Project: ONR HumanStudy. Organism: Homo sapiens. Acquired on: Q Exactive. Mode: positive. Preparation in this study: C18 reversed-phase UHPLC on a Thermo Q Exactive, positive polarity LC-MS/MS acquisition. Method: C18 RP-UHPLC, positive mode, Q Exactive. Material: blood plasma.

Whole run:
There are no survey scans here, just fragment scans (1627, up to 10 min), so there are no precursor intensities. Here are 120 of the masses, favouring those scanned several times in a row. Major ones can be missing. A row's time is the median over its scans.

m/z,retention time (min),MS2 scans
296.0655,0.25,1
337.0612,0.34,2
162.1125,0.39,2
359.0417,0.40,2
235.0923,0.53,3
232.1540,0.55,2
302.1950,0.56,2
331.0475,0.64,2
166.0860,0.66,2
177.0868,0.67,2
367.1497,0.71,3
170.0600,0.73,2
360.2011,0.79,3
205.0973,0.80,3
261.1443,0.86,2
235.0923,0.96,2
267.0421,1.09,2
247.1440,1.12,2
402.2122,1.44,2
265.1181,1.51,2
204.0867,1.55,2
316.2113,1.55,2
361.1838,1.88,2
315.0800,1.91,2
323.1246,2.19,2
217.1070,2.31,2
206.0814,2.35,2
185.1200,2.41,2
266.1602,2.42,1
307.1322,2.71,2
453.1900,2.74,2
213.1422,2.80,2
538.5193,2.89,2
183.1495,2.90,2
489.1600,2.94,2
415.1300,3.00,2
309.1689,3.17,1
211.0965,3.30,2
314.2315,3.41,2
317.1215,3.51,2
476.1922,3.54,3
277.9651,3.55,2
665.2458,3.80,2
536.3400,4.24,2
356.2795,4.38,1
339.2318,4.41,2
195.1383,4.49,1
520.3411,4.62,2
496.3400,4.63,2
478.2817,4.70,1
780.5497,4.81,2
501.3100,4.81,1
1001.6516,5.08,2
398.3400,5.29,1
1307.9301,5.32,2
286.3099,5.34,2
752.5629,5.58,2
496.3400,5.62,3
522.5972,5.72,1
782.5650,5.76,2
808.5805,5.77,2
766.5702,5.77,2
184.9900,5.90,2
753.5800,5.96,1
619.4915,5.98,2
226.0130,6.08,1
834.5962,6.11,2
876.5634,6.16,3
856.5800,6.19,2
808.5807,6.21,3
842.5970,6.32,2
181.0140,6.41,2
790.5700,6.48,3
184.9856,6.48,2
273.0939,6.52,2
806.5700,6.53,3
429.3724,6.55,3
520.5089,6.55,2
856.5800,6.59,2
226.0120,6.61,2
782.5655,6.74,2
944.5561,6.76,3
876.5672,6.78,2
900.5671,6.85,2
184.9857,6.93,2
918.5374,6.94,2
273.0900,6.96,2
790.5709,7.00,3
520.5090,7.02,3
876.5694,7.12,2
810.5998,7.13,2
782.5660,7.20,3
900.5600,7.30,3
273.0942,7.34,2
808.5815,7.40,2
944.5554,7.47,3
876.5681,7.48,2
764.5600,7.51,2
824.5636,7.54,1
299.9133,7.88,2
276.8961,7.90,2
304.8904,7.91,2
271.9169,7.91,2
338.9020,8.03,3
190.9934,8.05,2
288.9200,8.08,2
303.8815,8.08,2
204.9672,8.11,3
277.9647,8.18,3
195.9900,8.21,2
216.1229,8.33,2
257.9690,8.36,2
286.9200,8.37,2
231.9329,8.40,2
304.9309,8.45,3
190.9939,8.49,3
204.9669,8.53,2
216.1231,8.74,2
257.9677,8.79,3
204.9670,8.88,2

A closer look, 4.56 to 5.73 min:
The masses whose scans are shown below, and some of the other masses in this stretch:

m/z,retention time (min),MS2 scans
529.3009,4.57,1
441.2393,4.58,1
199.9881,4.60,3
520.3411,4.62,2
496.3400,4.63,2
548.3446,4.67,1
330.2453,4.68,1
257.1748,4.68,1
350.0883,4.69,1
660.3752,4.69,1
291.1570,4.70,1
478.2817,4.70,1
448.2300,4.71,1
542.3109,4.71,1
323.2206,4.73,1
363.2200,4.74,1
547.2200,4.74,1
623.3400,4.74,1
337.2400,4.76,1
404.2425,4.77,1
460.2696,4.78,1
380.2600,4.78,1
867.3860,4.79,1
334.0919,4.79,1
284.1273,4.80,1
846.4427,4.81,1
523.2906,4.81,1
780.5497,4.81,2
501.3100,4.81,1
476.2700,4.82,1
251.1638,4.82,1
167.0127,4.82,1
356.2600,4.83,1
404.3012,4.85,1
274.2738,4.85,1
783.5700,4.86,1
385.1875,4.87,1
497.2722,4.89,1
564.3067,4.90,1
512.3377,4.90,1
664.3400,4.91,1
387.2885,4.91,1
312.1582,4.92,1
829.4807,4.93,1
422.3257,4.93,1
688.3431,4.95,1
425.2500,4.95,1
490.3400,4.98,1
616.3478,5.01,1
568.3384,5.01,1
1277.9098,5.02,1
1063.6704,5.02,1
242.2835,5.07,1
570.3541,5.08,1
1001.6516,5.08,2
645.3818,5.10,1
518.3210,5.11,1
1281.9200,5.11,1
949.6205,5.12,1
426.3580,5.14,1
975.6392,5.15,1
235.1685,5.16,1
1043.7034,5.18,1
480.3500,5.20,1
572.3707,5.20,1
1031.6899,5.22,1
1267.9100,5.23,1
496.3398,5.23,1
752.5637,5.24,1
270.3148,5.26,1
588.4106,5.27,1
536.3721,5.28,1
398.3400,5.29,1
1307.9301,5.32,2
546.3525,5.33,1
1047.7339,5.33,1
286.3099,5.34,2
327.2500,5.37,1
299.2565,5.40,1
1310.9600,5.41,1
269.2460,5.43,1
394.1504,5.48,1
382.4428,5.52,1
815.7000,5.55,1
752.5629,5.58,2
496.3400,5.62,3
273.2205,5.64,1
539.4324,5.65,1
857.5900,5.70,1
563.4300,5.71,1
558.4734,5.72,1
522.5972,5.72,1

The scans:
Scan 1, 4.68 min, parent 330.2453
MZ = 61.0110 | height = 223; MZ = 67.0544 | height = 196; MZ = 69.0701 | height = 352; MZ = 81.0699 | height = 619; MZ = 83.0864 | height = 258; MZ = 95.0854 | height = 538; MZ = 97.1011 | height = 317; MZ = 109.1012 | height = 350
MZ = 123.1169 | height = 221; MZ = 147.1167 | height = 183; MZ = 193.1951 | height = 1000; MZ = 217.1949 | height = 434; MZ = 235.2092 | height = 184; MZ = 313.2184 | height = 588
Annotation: Candidate ion formulas, none certain: C18H36NO2S+ 0.39. Losses from the precursor: NH3 to 313.2184. Low-mass fragments fit 123.1169 C9H15+, 109.1012 C8H13+, 97.1011 C7H13+, 95.0854 C7H11+, 83.0864 C6H11+, 81.0699 C6H9+, 69.0701 C5H9+, 67.0544 C5H7+.

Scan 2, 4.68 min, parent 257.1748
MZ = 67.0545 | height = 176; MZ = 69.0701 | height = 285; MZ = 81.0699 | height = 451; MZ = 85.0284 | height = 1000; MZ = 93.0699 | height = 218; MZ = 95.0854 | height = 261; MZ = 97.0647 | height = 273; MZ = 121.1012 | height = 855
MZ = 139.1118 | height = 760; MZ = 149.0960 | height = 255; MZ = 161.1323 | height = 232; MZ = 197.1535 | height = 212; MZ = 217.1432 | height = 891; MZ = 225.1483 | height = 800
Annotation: Ion C14H25O4+, likely [M+H]+ of C14H24O4; structure open.
Assigned peaks: 67.0545 = C5H7+; 69.0701 = C5H9+; 81.0699 = C6H9+; 85.0284 = C4H5O2+; 93.0699 = C7H9+; 95.0854 = C7H11+; 97.0647 = C6H9O+; 121.1012 = C9H13+; 139.1118 = C9H15O+; 161.1323 = C12H17+; 197.1535 = C12H21O2+ (loss of C2H4O2); 217.1432 = C11H21O4+ (loss of C3H4); 225.1483 = C13H21O3+ (loss of CH4O)

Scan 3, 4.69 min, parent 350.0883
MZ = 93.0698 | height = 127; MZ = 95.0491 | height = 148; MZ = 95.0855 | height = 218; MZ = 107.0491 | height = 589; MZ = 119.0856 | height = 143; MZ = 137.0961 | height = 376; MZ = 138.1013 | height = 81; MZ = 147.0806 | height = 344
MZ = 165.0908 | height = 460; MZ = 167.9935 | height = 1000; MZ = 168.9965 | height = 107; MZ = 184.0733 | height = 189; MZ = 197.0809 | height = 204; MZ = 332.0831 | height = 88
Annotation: Low-mass fragments fit 119.0856 C9H11+, 95.0855 C7H11+, 93.0698 C7H9+.

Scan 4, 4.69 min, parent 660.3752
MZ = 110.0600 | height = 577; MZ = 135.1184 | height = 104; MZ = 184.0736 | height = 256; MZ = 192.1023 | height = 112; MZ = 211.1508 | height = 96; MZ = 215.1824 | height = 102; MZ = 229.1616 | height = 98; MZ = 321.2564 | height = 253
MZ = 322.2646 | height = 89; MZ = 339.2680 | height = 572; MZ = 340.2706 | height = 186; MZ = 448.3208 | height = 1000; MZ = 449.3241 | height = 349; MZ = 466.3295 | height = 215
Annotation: Tentative composition C36H54NO10+. Class: Steroids and steroid derivatives.
Assigned peaks: 110.0600 = C6H8NO+; 192.1023 = C11H14NO2+; 321.2564 = C24H33+; 339.2680 = C24H35O+; 448.3208 = C30H42NO2+; 466.3295 = C30H44NO3+

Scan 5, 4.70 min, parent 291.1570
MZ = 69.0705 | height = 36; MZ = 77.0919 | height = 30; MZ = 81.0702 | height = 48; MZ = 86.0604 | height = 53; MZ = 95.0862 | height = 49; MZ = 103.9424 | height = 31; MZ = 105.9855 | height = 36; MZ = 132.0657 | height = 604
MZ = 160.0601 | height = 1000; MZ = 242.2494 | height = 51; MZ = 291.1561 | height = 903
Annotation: Composition C15H24NaO4+; not identified further. Another ion of the same compound would help confirm this. Some main peaks are unassigned, so the spectrum may be mixed.

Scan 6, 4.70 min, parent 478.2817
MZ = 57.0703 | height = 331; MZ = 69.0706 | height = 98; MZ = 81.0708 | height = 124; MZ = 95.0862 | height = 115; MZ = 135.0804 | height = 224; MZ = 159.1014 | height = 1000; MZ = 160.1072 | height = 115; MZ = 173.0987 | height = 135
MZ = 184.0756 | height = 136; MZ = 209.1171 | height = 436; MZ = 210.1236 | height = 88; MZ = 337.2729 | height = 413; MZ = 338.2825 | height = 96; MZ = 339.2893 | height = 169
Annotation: Tentative composition C26H40NO7+.
Assigned peaks: 57.0703 = C4H9+; 69.0706 = C5H9+; 81.0708 = C6H9+; 95.0862 = C7H11+; 135.0804 = C9H11O+; 159.1014 = C8H15O3+; 184.0756 = C12H10NO+; 209.1171 = C12H17O3+; 337.2729 = C21H37O3+; 338.2825 = C24H36N+

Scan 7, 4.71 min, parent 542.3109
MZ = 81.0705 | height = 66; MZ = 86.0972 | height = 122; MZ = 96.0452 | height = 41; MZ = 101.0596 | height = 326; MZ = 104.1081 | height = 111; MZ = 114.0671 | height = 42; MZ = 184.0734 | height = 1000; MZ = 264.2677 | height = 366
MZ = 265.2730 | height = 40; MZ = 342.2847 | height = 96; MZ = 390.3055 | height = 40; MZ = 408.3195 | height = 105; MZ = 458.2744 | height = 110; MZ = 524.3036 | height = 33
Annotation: Tentative composition C24H49NO10P+. A better scan would help confirm this.
Assigned peaks: 81.0705 = C6H9+; 86.0972 = C5H12N+; 96.0452 = C5H6NO+; 101.0596 = C5H9O2+; 184.0734 = C5H15NO4P+; 264.2677 = C18H34N+

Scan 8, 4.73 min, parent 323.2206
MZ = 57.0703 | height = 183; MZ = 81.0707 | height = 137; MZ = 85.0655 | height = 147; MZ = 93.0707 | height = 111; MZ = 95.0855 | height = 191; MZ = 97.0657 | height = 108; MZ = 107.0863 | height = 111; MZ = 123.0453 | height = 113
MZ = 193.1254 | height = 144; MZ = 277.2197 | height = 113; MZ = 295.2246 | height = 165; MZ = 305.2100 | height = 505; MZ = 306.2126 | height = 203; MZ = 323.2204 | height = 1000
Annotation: Composition C19H31O4+; not identified further.
Assigned peaks: 57.0703 = C4H9+; 81.0707 = C6H9+; 85.0655 = C5H9O+; 93.0707 = C7H9+; 95.0855 = C7H11+; 97.0657 = C6H9O+; 107.0863 = C8H11+; 305.2100 = C19H29O3+ (loss of H2O); 323.2204 = C19H31O4+ (precursor)

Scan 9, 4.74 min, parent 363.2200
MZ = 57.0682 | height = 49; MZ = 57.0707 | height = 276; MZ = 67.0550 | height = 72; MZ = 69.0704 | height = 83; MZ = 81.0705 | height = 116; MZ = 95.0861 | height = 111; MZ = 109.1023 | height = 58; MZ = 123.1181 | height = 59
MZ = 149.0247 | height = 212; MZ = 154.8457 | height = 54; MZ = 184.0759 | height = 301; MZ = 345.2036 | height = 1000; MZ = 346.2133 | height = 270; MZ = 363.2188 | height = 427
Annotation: Low-mass fragments fit 95.0861 C7H11+, 81.0705 C6H9+, 69.0704 C5H9+, 67.0550 C5H7+, 57.0707 C4H9+.

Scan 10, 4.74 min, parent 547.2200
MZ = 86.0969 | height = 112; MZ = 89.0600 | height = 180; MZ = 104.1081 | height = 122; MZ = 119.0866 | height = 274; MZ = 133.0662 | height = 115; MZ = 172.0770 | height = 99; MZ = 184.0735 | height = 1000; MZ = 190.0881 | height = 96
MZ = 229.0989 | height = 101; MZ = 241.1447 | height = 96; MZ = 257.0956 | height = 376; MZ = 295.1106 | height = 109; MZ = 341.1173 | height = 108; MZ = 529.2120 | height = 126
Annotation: Best formula C27H27FN8O4 as [M+H]+; not identified further.
Assigned peaks: 86.0969 = C5H12N+; 119.0866 = C6H12FO+; 133.0662 = C6H10FO2+; 172.0770 = C8H11FNO2+; 190.0881 = C8H13FNO3+; 229.0989 = C10H14FN2O3+; 529.2120 = C27H26FN8O3+ (loss of H2O)

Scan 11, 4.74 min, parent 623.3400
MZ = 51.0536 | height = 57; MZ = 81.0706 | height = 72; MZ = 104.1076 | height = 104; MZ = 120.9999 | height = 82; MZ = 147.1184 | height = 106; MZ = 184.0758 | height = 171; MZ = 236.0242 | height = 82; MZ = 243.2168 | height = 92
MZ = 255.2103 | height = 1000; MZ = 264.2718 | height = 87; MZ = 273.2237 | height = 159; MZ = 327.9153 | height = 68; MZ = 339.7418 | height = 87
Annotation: Ion C33H51O11+, likely [M+H]+ of C33H50O11; structure open. Class: Steroids and steroid derivatives. A better scan would help confirm this.
Ranked candidates for C33H50O11 [M+H]+: CC1C2C(CC3C4CCC5CC(OC6OC(C(=O)O)C(O)C(O)C6O)CCC5(C)C4CCC32C)OC12CCC(C(=O)O)CO2 (in silico) (0.11); something else (0.89)
Assigned peaks: 81.0706 = C6H9+; 255.2103 = C19H27+

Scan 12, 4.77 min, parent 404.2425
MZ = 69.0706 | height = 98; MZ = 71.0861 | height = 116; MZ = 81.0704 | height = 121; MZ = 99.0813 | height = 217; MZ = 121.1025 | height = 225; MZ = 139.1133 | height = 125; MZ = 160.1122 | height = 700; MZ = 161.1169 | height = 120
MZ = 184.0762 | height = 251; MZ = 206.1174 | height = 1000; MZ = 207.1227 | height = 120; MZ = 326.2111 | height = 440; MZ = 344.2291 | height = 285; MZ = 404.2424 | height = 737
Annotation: Tentative composition C23H34NO5+.
Assigned peaks: 69.0706 = C5H9+; 71.0861 = C5H11+; 81.0704 = C6H9+; 99.0813 = C6H11O+; 160.1122 = C11H14N+; 184.0762 = C12H10NO+; 206.1174 = C12H16NO2+; 326.2111 = C21H28NO2+ (loss of C2H6O3); 404.2424 = C23H34NO5+ (precursor)

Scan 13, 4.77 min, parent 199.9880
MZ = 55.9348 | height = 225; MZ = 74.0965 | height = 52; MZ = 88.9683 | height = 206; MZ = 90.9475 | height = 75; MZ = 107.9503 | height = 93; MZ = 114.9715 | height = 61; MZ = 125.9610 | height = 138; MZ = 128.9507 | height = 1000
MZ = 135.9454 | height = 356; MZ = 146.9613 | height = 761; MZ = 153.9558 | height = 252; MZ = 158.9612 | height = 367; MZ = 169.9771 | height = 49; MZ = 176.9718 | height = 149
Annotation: Likely inorganic or metal-containing ion.

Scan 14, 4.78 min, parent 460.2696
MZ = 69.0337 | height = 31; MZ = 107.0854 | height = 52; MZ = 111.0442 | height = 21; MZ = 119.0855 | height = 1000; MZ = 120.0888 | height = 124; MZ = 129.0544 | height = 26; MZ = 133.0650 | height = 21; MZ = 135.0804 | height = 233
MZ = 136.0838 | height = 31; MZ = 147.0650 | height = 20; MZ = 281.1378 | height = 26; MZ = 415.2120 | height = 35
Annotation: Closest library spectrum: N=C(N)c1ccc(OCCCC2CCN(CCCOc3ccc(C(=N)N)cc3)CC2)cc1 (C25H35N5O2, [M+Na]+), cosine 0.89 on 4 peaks; too weak to name it. Low-mass fragments fit 119.0855 C9H11+, 107.0854 C8H11+.

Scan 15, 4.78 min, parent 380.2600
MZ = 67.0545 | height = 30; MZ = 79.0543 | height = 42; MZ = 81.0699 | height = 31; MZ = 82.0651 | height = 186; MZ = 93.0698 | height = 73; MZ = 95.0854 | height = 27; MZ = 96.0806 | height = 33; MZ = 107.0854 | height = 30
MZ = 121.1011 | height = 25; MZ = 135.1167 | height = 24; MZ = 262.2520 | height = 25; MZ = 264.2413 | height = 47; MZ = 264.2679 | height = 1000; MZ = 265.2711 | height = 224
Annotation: Low-mass fragments fit 93.0698 C7H9+, 82.0651 C5H8N+.

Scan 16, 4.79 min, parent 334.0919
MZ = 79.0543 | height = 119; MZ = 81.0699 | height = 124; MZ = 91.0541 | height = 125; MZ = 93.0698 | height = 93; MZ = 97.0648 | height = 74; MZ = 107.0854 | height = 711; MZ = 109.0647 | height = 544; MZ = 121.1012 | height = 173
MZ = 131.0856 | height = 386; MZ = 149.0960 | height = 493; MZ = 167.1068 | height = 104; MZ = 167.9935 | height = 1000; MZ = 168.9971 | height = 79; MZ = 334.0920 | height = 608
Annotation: Candidate ion formulas, none certain: C16H16NO7+ 0.80; C11H21NNaO7S+ 0.10. The first would be C16H15NO7 as [M+H]+. Under C16H16NO7+: fragments: 149.0960 C10H13O+, 131.0856 C10H11+, 109.0647 C7H9O+, 107.0854 C8H11+, 97.0648 C6H9O+, 93.0698 C7H9+, 91.0541 C7H7+, 81.0699 C6H9+, 79.0543 C6H7+.

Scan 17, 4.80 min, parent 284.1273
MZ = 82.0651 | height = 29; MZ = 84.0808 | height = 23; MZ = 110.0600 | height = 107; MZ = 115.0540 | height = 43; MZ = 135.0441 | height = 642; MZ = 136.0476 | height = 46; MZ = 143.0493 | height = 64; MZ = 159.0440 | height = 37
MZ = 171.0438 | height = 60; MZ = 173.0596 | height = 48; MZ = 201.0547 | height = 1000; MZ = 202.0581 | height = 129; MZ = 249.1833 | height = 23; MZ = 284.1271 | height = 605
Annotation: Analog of Piperine (O=C(C=CC=Cc1ccc2c(c1)OCO2)N1CCCCC1); mass difference -2.0157, -H2. Ion C17H18NO3+, neutral C17H17NO3. Most simply two fewer hydrogens (one more ring or double bond), position undetermined. Treat the relationship as a lead only.
Assigned peaks: 82.0651 = C5H8N+; 84.0808 = C5H10N+; 110.0600 = C6H8NO+; 115.0540 = C9H7+; 135.0441 = C8H7O2+; 143.0493 = C10H7O+; 159.0440 = C10H7O2+; 171.0438 = C11H7O2+; 173.0596 = C11H9O2+; 201.0547 = C12H9O3+ (loss of C5H9N); 284.1271 = C17H18NO3+ (precursor)

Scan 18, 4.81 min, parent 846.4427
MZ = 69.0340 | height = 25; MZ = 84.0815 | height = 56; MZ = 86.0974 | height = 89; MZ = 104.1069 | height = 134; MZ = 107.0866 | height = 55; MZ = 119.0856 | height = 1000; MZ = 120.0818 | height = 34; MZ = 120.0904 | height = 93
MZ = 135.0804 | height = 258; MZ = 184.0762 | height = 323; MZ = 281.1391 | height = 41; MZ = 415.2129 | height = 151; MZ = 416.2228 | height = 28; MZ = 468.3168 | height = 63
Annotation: Low-mass fragments fit 119.0856 C9H11+, 104.1069 C5H14NO+, 84.0815 C5H10N+.

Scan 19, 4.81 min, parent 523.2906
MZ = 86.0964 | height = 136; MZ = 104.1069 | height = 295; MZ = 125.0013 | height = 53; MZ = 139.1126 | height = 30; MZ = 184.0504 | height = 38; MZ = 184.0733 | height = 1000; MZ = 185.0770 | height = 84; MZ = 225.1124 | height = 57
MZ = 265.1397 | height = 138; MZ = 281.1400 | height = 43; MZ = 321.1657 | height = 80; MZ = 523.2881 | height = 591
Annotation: Low-mass fragments fit 104.1069 C5H14NO+, 86.0964 C5H12N+.

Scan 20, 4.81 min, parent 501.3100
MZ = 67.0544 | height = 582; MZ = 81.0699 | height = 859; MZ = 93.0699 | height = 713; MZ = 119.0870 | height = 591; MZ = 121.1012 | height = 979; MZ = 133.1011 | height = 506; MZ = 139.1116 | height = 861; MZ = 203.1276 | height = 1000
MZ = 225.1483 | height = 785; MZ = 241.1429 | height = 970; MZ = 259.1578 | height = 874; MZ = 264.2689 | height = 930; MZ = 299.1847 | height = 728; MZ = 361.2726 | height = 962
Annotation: Low-mass fragments fit 133.1011 C10H13+, 121.1012 C9H13+, 93.0699 C7H9+, 81.0699 C6H9+, 67.0544 C5H7+.

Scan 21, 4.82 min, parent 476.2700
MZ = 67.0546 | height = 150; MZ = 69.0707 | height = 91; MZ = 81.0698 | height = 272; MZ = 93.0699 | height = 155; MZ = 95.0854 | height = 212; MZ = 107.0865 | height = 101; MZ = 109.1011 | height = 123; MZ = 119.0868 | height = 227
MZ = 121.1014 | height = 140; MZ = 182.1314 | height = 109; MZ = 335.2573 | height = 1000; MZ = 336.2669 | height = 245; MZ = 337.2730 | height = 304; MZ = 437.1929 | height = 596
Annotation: Low-mass fragments fit 121.1014 C9H13+, 109.1011 C8H13+, 95.0854 C7H11+, 93.0699 C7H9+, 81.0698 C6H9+, 69.0707 C5H9+, 67.0546 C5H7+.

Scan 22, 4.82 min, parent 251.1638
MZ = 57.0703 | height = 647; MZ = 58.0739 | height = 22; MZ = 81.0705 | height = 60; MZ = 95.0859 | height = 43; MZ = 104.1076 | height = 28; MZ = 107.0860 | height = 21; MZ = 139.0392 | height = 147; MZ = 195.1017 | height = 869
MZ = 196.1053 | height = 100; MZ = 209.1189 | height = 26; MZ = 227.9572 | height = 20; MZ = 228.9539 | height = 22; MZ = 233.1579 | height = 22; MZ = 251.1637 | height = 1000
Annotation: Tentatively 3,5-Di-Tert-Butyl-4-Hydroxybenzoic Acid, CC(C)(C)c1cc(C(=O)O)cc(C(C)(C)C)c1O (C15H22O3, [M+H]+). Class: Benzene and substituted derivatives.
Ranked candidates for C15H22O3 [M+H]+: 3,5-Di-Tert-Butyl-4-Hydroxybenzoic Acid, CC(C)(C)c1cc(C(=O)O)cc(C(C)(C)C)c1O (0.70); something else (0.30)
Assigned peaks: 57.0703 = C4H9+; 81.0705 = C6H9+; 95.0859 = C7H11+; 139.0392 = C7H7O3+; 195.1017 = C11H15O3+ (loss of C4H8); 251.1637 = C15H23O3+ (precursor)

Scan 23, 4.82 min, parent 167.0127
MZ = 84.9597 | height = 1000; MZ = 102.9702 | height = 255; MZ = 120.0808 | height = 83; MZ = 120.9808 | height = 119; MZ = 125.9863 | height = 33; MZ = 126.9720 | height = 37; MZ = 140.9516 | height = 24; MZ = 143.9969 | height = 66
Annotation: Likely inorganic or metal-containing ion.

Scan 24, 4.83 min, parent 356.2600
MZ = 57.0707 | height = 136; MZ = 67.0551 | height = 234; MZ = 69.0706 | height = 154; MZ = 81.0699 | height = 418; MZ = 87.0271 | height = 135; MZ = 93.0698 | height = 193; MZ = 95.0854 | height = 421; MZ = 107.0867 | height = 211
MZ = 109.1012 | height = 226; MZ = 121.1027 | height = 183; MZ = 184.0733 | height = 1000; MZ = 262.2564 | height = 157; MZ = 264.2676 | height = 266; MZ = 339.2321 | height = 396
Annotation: Losses from the precursor: NH3 to 339.2321. Low-mass fragments fit 109.1012 C8H13+, 95.0854 C7H11+, 93.0698 C7H9+, 81.0699 C6H9+, 69.0706 C5H9+, 67.0551 C5H7+, 57.0707 C4H9+.

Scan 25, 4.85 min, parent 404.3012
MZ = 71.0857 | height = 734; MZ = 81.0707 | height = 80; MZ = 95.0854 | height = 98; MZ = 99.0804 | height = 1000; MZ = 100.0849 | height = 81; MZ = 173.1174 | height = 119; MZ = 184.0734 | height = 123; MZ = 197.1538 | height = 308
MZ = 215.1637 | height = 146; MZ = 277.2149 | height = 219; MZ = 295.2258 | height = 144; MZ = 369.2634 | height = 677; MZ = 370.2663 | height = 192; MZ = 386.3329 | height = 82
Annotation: Tentatively Tricaproin (C6:0), CCCCCC(=O)OCC(COC(=O)CCCCC)OC(=O)CCCCC or a related isomer (C21H38O6, [M+NH4]+).
Assigned peaks: 71.0857 = C5H11+; 81.0707 = C6H9+; 95.0854 = C7H11+; 99.0804 = C6H11O+; 173.1174 = C9H17O3+; 197.1538 = C12H21O2+; 215.1637 = C12H23O3+; 277.2149 = C18H29O2+; 295.2258 = C18H31O3+; 369.2634 = C21H37O5+ (loss of H2O + NH3)

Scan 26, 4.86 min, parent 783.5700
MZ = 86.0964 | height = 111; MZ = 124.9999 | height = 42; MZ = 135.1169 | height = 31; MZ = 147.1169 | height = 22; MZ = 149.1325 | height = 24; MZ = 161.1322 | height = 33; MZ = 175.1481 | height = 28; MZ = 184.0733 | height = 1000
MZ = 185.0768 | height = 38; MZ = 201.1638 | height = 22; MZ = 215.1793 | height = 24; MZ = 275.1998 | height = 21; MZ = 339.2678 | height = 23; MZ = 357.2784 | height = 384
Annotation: Tentative composition C42H82NNaO8P+. The selected precursor is its M+1 isotope peak.

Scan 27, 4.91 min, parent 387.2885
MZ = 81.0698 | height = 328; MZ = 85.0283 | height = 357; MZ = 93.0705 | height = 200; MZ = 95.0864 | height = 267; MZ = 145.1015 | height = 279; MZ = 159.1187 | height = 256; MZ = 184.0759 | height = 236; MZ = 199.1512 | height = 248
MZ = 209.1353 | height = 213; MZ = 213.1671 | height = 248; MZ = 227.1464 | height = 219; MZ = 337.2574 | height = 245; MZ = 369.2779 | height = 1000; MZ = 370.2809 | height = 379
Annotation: Tentative composition C25H39O3+. May be an in-source fragment.

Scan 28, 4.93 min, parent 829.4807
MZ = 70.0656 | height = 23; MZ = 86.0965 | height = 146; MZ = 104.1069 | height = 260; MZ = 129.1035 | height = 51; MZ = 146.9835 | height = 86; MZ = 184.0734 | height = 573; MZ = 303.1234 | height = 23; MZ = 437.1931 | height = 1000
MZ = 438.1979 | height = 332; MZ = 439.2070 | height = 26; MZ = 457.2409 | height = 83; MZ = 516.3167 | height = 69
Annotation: Low-mass fragments fit 104.1069 C5H14NO+, 86.0965 C5H12N+.

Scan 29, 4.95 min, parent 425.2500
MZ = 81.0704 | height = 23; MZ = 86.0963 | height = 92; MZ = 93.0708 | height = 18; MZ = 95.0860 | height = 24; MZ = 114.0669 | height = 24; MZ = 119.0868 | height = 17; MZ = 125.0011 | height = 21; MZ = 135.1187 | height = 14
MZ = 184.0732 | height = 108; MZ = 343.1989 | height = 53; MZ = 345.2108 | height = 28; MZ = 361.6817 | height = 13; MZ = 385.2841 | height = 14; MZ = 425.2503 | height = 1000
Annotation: Low-mass fragments fit 95.0860 C7H11+, 93.0708 C7H9+, 86.0963 C5H12N+, 81.0704 C6H9+.

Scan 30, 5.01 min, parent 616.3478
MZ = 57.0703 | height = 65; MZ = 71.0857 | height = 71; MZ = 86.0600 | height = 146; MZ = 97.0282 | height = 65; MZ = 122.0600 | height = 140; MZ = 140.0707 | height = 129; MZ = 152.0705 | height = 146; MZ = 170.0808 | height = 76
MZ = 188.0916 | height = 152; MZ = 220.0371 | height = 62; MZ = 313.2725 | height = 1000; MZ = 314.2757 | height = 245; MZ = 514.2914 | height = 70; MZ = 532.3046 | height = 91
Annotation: Ion C27H55NO12P+, likely [M+H]+ of C27H54NO12P; structure open. Class: Glycerophospholipids.
Assigned peaks: 57.0703 = C4H9+; 71.0857 = C5H11+; 86.0600 = C4H8NO+; 97.0282 = C5H5O2+; 122.0600 = C7H8NO+; 140.0707 = C7H10NO2+; 152.0705 = C8H10NO2+; 170.0808 = C8H12NO3+; 188.0916 = C8H14NO4+; 220.0371 = C7H11NO5P+; 313.2725 = C19H37O3+; 514.2914 = C26H45NO7P+; 532.3046 = C26H47NO8P+

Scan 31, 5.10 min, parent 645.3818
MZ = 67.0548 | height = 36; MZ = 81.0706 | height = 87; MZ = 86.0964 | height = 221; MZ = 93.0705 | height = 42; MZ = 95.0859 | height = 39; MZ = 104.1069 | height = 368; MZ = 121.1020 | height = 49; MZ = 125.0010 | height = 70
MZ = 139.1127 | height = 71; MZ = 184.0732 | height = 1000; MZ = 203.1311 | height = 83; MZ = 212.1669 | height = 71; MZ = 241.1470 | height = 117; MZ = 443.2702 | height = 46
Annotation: Low-mass fragments fit 104.1069 C5H14NO+, 86.0964 C5H12N+, 81.0706 C6H9+.

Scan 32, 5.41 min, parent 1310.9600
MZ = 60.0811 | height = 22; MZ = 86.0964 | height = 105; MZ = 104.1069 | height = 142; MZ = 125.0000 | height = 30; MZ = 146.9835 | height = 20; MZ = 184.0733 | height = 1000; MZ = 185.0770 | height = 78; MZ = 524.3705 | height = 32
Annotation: Low-mass fragments fit 104.1069 C5H14NO+, 86.0964 C5H12N+.

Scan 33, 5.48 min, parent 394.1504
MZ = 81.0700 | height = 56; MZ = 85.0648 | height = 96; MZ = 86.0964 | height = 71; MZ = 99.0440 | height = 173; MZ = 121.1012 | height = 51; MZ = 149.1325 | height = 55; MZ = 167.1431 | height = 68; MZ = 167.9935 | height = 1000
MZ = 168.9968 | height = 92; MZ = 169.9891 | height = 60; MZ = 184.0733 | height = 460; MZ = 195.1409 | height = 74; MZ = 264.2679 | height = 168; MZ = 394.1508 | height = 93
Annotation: Low-mass fragments fit 149.1325 C11H17+, 121.1012 C9H13+, 86.0964 C5H12N+, 81.0700 C6H9+.

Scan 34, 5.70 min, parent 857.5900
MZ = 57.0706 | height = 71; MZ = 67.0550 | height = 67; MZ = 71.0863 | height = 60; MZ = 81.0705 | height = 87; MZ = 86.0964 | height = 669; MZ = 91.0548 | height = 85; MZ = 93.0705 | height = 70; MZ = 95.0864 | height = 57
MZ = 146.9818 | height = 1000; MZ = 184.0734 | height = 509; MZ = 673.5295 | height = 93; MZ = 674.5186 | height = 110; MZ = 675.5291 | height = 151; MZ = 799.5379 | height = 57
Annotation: Likely the lipid PC 40:6 (C48H84NO8P, [M+Na]+). The selected precursor is its M+1 isotope peak.

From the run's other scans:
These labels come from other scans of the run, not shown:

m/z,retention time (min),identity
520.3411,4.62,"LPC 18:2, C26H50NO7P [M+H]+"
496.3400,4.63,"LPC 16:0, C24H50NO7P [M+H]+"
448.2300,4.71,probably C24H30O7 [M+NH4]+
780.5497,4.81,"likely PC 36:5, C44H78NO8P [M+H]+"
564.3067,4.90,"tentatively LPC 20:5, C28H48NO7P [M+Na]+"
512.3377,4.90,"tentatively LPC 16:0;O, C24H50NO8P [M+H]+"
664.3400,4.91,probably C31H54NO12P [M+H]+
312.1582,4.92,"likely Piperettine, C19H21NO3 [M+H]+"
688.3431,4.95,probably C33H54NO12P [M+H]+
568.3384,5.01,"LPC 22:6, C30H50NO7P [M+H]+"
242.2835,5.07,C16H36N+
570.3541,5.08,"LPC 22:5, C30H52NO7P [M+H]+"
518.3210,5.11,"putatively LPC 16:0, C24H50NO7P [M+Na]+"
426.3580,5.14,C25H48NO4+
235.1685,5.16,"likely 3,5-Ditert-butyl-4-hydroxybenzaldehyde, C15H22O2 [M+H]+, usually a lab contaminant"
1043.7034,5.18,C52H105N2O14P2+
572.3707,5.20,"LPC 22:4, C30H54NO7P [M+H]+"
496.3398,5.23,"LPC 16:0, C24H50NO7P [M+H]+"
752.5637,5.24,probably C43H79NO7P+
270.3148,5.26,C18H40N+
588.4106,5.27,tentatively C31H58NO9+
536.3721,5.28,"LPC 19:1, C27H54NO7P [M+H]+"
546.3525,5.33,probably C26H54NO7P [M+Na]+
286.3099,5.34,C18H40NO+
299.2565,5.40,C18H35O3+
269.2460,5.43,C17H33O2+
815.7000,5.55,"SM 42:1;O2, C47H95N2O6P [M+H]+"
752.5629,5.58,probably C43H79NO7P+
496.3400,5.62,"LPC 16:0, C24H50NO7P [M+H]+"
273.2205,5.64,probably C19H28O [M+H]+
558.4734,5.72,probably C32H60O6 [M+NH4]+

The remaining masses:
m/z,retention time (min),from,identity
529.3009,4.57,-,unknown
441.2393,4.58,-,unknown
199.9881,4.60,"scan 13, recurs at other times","probably an inorganic or metal-containing ion (perhaps background, or a peak's tail)"
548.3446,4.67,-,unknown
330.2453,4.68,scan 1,unknown
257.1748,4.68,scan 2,probably C14H24O4 [M+H]+
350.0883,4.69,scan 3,unknown
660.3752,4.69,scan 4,tentatively C36H54NO10+
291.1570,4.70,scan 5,probably C15H24NaO4+ (the spectrum may be mixed)
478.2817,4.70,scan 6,tentatively C26H40NO7+
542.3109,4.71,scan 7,tentatively C24H49NO10P+
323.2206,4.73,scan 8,C19H31O4+
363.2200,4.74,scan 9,unknown
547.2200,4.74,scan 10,probably C27H27FN8O4 [M+H]+
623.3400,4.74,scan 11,probably C33H50O11 [M+H]+
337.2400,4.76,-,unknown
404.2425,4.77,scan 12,tentatively C23H34NO5+
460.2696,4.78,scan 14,unknown
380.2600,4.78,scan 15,unknown
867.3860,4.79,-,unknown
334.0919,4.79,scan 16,unknown
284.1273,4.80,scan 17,C17H18NO3+
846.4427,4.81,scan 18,unknown
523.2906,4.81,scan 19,unknown
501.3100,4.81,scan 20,unknown
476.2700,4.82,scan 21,unknown
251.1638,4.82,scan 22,"tentatively 3,5-Di-Tert-Butyl-4-Hydroxybenzoic Acid, C15H22O3 [M+H]+, usually a lab contaminant"
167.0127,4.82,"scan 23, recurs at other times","probably an inorganic or metal-containing ion (perhaps background, or a peak's tail)"
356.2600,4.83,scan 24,unknown
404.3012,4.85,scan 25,"tentatively Tricaproin (C6:0) or an isomer, C21H38O6 [M+NH4]+, often an added standard"
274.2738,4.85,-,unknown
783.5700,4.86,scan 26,perhaps an isotope peak of C42H82NNaO8P+
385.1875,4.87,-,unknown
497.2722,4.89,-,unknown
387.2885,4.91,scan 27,tentatively C25H39O3+
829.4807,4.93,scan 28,unknown
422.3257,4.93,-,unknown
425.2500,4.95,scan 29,unknown
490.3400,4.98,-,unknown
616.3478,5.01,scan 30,probably C27H54NO12P [M+H]+
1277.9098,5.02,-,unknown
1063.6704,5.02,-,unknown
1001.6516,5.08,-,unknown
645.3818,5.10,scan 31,unknown
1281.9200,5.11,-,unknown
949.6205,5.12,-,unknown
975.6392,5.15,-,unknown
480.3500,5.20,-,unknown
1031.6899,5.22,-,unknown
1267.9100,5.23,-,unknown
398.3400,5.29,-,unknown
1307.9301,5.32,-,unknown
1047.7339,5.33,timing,probably [2M+H]+ of the molecule that gives 546.3525 (C26H54NO7P)
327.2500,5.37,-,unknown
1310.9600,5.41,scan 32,unknown
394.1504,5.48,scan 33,unknown
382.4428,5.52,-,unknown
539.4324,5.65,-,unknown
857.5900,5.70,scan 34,perhaps an isotope peak of C48H84NNaO8P+
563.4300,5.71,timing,probably [M+Na]+ of the molecule that gives 558.4734 (C32H60O6)
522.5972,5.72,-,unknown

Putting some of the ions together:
- At 5.33 min, 2 masses probably come from one molecule, C26H54NO7P: 546.3525 [M+Na]+ and 1047.7339 [2M+H]+.
- At 5.72 min, 2 masses probably come from one molecule, C32H60O6: 558.4734 [M+NH4]+ and 563.4300 [M+Na]+.